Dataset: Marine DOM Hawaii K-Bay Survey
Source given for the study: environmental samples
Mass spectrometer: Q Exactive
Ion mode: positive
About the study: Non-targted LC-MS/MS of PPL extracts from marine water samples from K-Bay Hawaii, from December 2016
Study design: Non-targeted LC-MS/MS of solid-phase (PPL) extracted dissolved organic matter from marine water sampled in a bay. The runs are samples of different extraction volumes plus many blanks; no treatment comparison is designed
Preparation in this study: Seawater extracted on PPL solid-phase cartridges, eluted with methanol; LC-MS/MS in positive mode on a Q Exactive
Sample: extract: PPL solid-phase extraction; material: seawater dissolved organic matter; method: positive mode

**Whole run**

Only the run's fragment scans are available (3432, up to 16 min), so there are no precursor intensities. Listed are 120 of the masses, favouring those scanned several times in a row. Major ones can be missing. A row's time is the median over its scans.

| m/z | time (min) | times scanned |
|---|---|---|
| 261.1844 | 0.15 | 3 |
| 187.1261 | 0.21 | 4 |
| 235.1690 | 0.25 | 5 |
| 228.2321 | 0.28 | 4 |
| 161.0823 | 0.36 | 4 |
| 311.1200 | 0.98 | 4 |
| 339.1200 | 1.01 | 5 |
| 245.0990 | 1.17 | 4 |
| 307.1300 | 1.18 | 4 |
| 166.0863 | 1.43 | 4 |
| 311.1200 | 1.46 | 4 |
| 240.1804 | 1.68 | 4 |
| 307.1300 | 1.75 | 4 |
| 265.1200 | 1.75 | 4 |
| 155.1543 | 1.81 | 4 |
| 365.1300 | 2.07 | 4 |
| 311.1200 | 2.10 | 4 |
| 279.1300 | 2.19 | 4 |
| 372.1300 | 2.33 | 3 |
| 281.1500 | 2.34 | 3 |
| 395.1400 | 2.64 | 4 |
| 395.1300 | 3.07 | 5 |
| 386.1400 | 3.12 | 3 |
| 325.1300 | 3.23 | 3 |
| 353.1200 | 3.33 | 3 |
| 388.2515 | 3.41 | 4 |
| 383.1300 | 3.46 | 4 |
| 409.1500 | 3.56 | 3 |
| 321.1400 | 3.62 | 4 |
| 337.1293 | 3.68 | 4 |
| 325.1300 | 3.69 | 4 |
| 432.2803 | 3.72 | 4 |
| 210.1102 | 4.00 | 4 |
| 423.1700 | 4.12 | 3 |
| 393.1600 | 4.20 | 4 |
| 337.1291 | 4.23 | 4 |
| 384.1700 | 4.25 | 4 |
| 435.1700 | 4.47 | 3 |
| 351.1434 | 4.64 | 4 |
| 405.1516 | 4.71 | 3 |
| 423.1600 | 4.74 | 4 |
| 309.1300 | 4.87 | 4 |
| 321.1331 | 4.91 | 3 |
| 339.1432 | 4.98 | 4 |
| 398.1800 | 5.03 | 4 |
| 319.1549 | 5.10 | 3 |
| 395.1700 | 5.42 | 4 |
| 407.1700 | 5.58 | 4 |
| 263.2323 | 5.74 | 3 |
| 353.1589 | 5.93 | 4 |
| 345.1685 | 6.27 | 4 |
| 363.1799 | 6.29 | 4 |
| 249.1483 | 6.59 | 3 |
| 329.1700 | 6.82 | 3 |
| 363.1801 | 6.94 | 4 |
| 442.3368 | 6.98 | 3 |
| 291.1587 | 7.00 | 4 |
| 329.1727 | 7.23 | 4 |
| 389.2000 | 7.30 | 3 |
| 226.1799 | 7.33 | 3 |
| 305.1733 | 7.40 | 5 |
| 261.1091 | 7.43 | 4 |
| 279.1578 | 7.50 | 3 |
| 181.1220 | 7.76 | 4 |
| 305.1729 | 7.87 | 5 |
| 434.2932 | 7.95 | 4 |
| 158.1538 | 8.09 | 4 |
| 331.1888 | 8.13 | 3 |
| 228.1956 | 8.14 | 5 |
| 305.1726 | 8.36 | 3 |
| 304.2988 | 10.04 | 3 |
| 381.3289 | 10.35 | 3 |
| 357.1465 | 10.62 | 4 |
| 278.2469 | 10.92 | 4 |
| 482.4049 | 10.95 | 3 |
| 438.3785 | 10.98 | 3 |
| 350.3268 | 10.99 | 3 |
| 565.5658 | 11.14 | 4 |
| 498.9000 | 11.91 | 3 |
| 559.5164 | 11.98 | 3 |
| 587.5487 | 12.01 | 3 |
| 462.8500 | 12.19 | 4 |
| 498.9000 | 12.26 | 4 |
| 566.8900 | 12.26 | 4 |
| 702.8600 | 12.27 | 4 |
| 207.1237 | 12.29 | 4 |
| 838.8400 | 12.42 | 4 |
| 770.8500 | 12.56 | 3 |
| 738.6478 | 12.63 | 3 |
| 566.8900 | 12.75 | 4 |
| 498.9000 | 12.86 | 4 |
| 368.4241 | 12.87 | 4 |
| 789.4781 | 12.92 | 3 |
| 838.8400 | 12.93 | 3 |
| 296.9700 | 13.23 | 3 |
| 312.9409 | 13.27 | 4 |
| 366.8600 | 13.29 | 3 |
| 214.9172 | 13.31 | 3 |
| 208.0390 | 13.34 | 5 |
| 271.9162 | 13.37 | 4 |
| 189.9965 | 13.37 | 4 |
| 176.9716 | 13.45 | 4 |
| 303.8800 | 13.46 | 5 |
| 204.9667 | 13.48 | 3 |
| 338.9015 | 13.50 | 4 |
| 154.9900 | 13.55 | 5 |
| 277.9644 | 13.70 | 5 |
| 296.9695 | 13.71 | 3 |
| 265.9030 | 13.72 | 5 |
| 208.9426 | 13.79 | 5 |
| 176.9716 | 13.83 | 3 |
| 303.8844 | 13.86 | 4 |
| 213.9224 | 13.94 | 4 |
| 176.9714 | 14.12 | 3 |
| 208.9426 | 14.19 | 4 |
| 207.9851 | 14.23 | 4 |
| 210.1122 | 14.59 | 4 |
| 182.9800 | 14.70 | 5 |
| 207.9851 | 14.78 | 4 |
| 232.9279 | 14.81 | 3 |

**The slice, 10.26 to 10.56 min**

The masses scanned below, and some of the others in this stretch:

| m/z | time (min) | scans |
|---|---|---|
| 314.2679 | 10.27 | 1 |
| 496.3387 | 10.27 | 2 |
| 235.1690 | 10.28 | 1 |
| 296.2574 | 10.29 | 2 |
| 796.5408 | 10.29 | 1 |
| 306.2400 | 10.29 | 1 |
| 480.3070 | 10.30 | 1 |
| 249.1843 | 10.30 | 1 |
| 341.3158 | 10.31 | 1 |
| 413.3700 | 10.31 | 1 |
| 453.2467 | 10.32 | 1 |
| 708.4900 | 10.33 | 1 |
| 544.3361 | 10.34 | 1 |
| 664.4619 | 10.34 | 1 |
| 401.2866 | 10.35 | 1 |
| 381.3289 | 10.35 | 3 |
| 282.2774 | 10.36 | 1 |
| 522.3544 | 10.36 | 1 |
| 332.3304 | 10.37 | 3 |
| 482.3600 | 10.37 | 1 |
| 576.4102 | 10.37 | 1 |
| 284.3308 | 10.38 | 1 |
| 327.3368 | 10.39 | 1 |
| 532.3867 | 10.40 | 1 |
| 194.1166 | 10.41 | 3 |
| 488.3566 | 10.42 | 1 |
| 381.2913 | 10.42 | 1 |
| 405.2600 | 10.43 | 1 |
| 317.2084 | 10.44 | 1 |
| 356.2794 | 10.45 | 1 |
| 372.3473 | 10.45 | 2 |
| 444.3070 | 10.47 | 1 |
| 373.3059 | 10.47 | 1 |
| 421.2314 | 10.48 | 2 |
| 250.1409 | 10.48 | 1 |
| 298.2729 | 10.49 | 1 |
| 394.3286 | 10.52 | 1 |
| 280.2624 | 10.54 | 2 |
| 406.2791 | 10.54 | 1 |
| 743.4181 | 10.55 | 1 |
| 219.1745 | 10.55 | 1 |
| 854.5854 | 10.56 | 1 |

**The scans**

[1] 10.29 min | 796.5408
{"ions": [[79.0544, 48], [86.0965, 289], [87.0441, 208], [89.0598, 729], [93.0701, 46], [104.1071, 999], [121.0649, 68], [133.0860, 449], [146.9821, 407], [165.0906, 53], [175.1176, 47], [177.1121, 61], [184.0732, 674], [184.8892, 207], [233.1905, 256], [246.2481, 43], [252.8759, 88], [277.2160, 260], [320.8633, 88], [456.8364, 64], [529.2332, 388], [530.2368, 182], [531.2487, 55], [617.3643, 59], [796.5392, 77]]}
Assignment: Low-mass fragments fit 133.0860 C6H13O3+, 121.0649 C8H9O+, 104.1071 C5H14NO+, 89.0598 C4H9O2+, 87.0441 C4H7O2+, 86.0965 C5H12N+.

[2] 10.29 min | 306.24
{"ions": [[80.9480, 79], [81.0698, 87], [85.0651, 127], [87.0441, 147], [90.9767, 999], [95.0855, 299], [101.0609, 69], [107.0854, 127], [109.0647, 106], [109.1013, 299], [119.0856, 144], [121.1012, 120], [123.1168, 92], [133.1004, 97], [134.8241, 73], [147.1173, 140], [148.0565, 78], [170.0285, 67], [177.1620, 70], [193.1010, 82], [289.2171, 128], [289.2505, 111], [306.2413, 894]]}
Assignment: Low-mass fragments fit 123.1168 C9H15+, 109.1013 C8H13+, 95.0855 C7H11+, 87.0441 C4H7O2+, 85.0651 C5H9O+, 81.0698 C6H9+.

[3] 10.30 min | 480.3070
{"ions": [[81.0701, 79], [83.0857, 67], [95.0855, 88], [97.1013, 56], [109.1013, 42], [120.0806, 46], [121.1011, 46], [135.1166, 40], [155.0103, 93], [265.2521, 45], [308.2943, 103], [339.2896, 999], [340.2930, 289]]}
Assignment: [M+H]+ of LPE 18:1, C23H46NO7P (rule-based lipid annotation).
Fragment ions: m/z 81.0701 C6H9+; m/z 83.0857 C6H11+; m/z 95.0855 C7H11+; m/z 97.1013 C7H13+; m/z 109.1013 C8H13+; m/z 120.0806 C8H10N+; m/z 121.1011 C9H13+; m/z 135.1166 C10H15+; m/z 155.0103 C3H8O5P+; m/z 265.2521 C18H33O+; m/z 308.2943 C20H38NO+; m/z 339.2896 C21H39O3+

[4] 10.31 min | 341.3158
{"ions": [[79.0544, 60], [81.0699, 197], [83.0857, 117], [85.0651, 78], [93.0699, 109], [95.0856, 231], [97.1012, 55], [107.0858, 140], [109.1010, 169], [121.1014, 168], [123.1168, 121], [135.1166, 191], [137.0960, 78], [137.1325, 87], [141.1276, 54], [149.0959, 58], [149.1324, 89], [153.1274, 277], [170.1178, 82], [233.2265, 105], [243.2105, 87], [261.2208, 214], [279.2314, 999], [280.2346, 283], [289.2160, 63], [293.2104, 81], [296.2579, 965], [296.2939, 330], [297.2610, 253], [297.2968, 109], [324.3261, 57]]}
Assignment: Low-mass fragments fit 170.1178 C9H16NO2+, 153.1274 C10H17O+, 149.1324 C11H17+, 141.1276 C9H17O+, 137.1325 C10H17+, 137.0960 C9H13O+, 135.1166 C10H15+, 123.1168 C9H15+, 121.1014 C9H13+, 109.1010 C8H13+, 107.0858 C8H11+, 97.1012 C7H13+, 95.0856 C7H11+, 93.0699 C7H9+, 85.0651 C5H9O+, 83.0857 C6H11+, 81.0699 C6H9+, 79.0544 C6H7+.

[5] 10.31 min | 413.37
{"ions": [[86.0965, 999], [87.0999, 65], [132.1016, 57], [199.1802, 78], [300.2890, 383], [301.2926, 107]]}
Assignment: Low-mass fragments fit 86.0965 C5H12N+.

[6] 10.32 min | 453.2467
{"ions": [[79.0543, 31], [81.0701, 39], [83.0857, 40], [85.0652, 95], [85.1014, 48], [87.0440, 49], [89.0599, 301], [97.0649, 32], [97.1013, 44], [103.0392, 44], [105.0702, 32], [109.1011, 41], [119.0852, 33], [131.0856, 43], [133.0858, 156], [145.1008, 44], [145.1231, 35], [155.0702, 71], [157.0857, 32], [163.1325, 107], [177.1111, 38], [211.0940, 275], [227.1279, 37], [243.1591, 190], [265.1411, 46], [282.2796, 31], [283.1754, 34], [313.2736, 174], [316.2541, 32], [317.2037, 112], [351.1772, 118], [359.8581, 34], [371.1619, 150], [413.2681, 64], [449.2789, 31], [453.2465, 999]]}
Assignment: Low-mass fragments fit 163.1325 C8H19O3+, 157.0857 C8H13O3+, 155.0702 C8H11O3+, 145.1008 C11H13+, 133.0858 C6H13O3+, 131.0856 C10H11+, 119.0852 C9H11+, 109.1011 C8H13+, 105.0702 C8H9+, 103.0392 C4H7O3+, 97.1013 C7H13+, 97.0649 C6H9O+, 89.0599 C4H9O2+, 87.0440 C4H7O2+, 85.1014 C6H13+, 85.0652 C5H9O+, 83.0857 C6H11+, 81.0701 C6H9+, 79.0543 C6H7+.

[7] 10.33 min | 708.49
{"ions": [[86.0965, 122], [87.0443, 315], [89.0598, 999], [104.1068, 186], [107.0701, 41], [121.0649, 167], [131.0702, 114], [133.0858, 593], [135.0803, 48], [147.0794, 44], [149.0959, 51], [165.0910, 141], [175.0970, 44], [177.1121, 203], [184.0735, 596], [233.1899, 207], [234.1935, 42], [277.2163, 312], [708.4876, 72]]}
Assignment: Low-mass fragments fit 149.0959 C10H13O+, 133.0858 C6H13O3+, 131.0702 C6H11O3+, 121.0649 C8H9O+, 104.1068 C5H14NO+, 89.0598 C4H9O2+, 87.0443 C4H7O2+, 86.0965 C5H12N+.

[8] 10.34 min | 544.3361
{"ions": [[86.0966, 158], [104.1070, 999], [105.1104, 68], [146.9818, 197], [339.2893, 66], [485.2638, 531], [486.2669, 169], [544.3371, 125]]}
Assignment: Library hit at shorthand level: LPC 18:1 | C26H52NO7P | [M+Na]+.
Fragment ions: m/z 86.0966 C5H12N+; m/z 104.1070 C5H14NO+; m/z 146.9818 C2H5NaO4P+; m/z 339.2893 C21H39O3+; m/z 485.2638 C23H43NaO7P+ loss of C3H9N; m/z 544.3371 C26H52NNaO7P+ (precursor)

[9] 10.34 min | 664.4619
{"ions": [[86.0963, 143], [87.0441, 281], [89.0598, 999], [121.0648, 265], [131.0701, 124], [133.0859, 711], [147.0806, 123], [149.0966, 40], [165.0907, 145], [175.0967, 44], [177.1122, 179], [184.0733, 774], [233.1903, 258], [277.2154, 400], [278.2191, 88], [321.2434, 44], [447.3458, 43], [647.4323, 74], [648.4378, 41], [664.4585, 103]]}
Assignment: Low-mass fragments fit 133.0859 C6H13O3+, 131.0701 C6H11O3+, 121.0648 C8H9O+, 89.0598 C4H9O2+, 87.0441 C4H7O2+, 86.0963 C5H12N+.

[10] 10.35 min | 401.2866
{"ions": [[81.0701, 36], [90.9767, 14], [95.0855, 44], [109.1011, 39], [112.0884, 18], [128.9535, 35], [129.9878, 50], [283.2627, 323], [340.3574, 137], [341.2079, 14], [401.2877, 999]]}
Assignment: Low-mass fragments fit 109.1011 C8H13+, 95.0855 C7H11+, 81.0701 C6H9+.

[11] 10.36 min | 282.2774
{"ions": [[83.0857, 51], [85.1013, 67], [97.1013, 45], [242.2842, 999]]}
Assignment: Low-mass fragments fit 85.1013 C6H13+, 83.0857 C6H11+.

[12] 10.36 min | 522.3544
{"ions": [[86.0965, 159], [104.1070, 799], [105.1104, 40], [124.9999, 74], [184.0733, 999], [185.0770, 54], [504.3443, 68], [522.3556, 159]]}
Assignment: Elutes with scan 8, and together they fit one molecule, C26H52NO7P, as [M+Na]+ there and [M+H]+ here. LPC 18:1, C26H52NO7P, [M+H]+; lysophosphatidylcholine by its class-specific fragments.
Fragment ions: m/z 86.0965 C5H12N+; m/z 104.1070 C5H14NO+; m/z 124.9999 C2H6O4P+; m/z 184.0733 C5H15NO4P+; m/z 504.3443 C26H51NO6P+ loss of H2O; m/z 522.3556 C26H53NO7P+ (precursor)

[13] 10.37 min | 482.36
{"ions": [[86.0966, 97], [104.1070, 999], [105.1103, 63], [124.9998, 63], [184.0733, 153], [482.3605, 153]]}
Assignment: [M+H]+ of LPC O-16:0, C24H52NO6P; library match, given at the level the spectrum supports. Belongs to ether lysophosphatidylcholine.
Fragment ions: m/z 86.0966 C5H12N+; m/z 104.1070 C5H14NO+; m/z 124.9998 C2H6O4P+; m/z 184.0733 C5H15NO4P+; m/z 482.3605 C24H53NO6P+ (precursor)

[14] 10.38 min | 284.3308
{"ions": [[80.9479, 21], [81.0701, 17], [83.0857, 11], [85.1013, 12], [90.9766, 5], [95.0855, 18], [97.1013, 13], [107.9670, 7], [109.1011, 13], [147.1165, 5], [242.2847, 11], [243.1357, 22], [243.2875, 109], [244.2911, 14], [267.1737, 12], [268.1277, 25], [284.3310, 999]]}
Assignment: Low-mass fragments fit 85.1013 C6H13+, 83.0857 C6H11+, 81.0701 C6H9+.

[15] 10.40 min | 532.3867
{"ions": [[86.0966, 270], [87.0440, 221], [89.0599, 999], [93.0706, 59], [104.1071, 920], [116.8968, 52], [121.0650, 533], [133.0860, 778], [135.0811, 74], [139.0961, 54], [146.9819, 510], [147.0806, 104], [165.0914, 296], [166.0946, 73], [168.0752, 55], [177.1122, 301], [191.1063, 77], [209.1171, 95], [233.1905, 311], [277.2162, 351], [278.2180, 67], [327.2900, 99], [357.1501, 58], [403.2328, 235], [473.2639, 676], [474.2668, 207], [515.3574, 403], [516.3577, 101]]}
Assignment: Low-mass fragments fit 165.0914 C10H13O2+, 135.0811 C9H11O+, 133.0860 C6H13O3+, 121.0650 C8H9O+, 104.1071 C5H14NO+, 93.0706 C7H9+, 89.0599 C4H9O2+, 87.0440 C4H7O2+, 86.0966 C5H12N+.

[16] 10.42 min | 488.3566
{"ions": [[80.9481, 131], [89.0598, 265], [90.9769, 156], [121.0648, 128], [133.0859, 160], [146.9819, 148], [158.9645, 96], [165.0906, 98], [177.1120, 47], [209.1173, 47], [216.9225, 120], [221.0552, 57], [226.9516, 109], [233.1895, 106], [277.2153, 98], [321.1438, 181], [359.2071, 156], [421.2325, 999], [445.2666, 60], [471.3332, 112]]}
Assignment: Low-mass fragments fit 133.0859 C6H13O3+, 121.0648 C8H9O+, 89.0598 C4H9O2+.

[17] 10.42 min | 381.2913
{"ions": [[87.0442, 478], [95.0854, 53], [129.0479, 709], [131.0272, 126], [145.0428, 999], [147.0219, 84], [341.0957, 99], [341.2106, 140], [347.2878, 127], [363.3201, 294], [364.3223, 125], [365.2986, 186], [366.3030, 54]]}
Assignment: Low-mass fragments fit 95.0854 C7H11+, 87.0442 C4H7O2+.

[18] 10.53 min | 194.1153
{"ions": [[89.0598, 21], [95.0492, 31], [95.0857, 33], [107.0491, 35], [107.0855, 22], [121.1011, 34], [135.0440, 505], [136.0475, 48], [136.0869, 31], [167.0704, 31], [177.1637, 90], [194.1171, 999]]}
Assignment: Low-mass fragments fit 136.0869 C7H10N3+, 95.0857 C7H11+.

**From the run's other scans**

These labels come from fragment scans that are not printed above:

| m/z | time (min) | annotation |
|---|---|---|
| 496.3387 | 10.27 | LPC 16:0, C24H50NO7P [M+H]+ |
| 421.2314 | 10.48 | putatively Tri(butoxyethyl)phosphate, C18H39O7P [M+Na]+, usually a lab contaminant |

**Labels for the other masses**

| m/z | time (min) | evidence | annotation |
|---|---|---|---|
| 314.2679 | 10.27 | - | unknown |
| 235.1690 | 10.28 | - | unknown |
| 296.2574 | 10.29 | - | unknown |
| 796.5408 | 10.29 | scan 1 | unknown |
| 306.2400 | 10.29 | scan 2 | unknown |
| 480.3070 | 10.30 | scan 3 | LPE 18:1, C23H46NO7P [M+H]+ |
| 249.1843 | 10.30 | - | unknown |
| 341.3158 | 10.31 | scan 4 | unknown |
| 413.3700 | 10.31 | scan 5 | unknown |
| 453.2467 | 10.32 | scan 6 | unknown |
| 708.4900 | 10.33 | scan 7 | unknown |
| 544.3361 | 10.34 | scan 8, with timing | probably [M+Na]+ of the molecule that gives 522.3544 (LPC 18:1) |
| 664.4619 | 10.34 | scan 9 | unknown |
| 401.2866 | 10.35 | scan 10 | unknown |
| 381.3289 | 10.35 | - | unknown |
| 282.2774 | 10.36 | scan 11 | unknown |
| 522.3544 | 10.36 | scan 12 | LPC 18:1, C26H52NO7P [M+H]+ |
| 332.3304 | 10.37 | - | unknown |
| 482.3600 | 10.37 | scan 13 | putatively LPC O-16:0, C24H52NO6P [M+H]+ |
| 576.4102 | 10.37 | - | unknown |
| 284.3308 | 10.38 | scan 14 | unknown |
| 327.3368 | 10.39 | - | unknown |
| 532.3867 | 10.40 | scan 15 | unknown |
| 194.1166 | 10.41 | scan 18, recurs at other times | unknown (perhaps background, or a peak's tail) |
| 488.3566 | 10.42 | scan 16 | unknown |
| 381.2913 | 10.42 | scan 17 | unknown |
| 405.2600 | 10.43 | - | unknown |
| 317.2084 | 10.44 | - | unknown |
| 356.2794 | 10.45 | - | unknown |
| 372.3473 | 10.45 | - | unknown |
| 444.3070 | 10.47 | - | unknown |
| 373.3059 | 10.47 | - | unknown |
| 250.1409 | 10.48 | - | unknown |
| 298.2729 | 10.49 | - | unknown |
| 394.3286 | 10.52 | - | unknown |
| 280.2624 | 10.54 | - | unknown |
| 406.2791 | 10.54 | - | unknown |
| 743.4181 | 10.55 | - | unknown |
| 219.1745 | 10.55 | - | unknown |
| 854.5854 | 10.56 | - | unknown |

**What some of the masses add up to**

- At 10.36 min, 2 masses probably come from one molecule, LPC 18:1 (C26H52NO7P): 522.3544 [M+H]+ and 544.3361 [M+Na]+.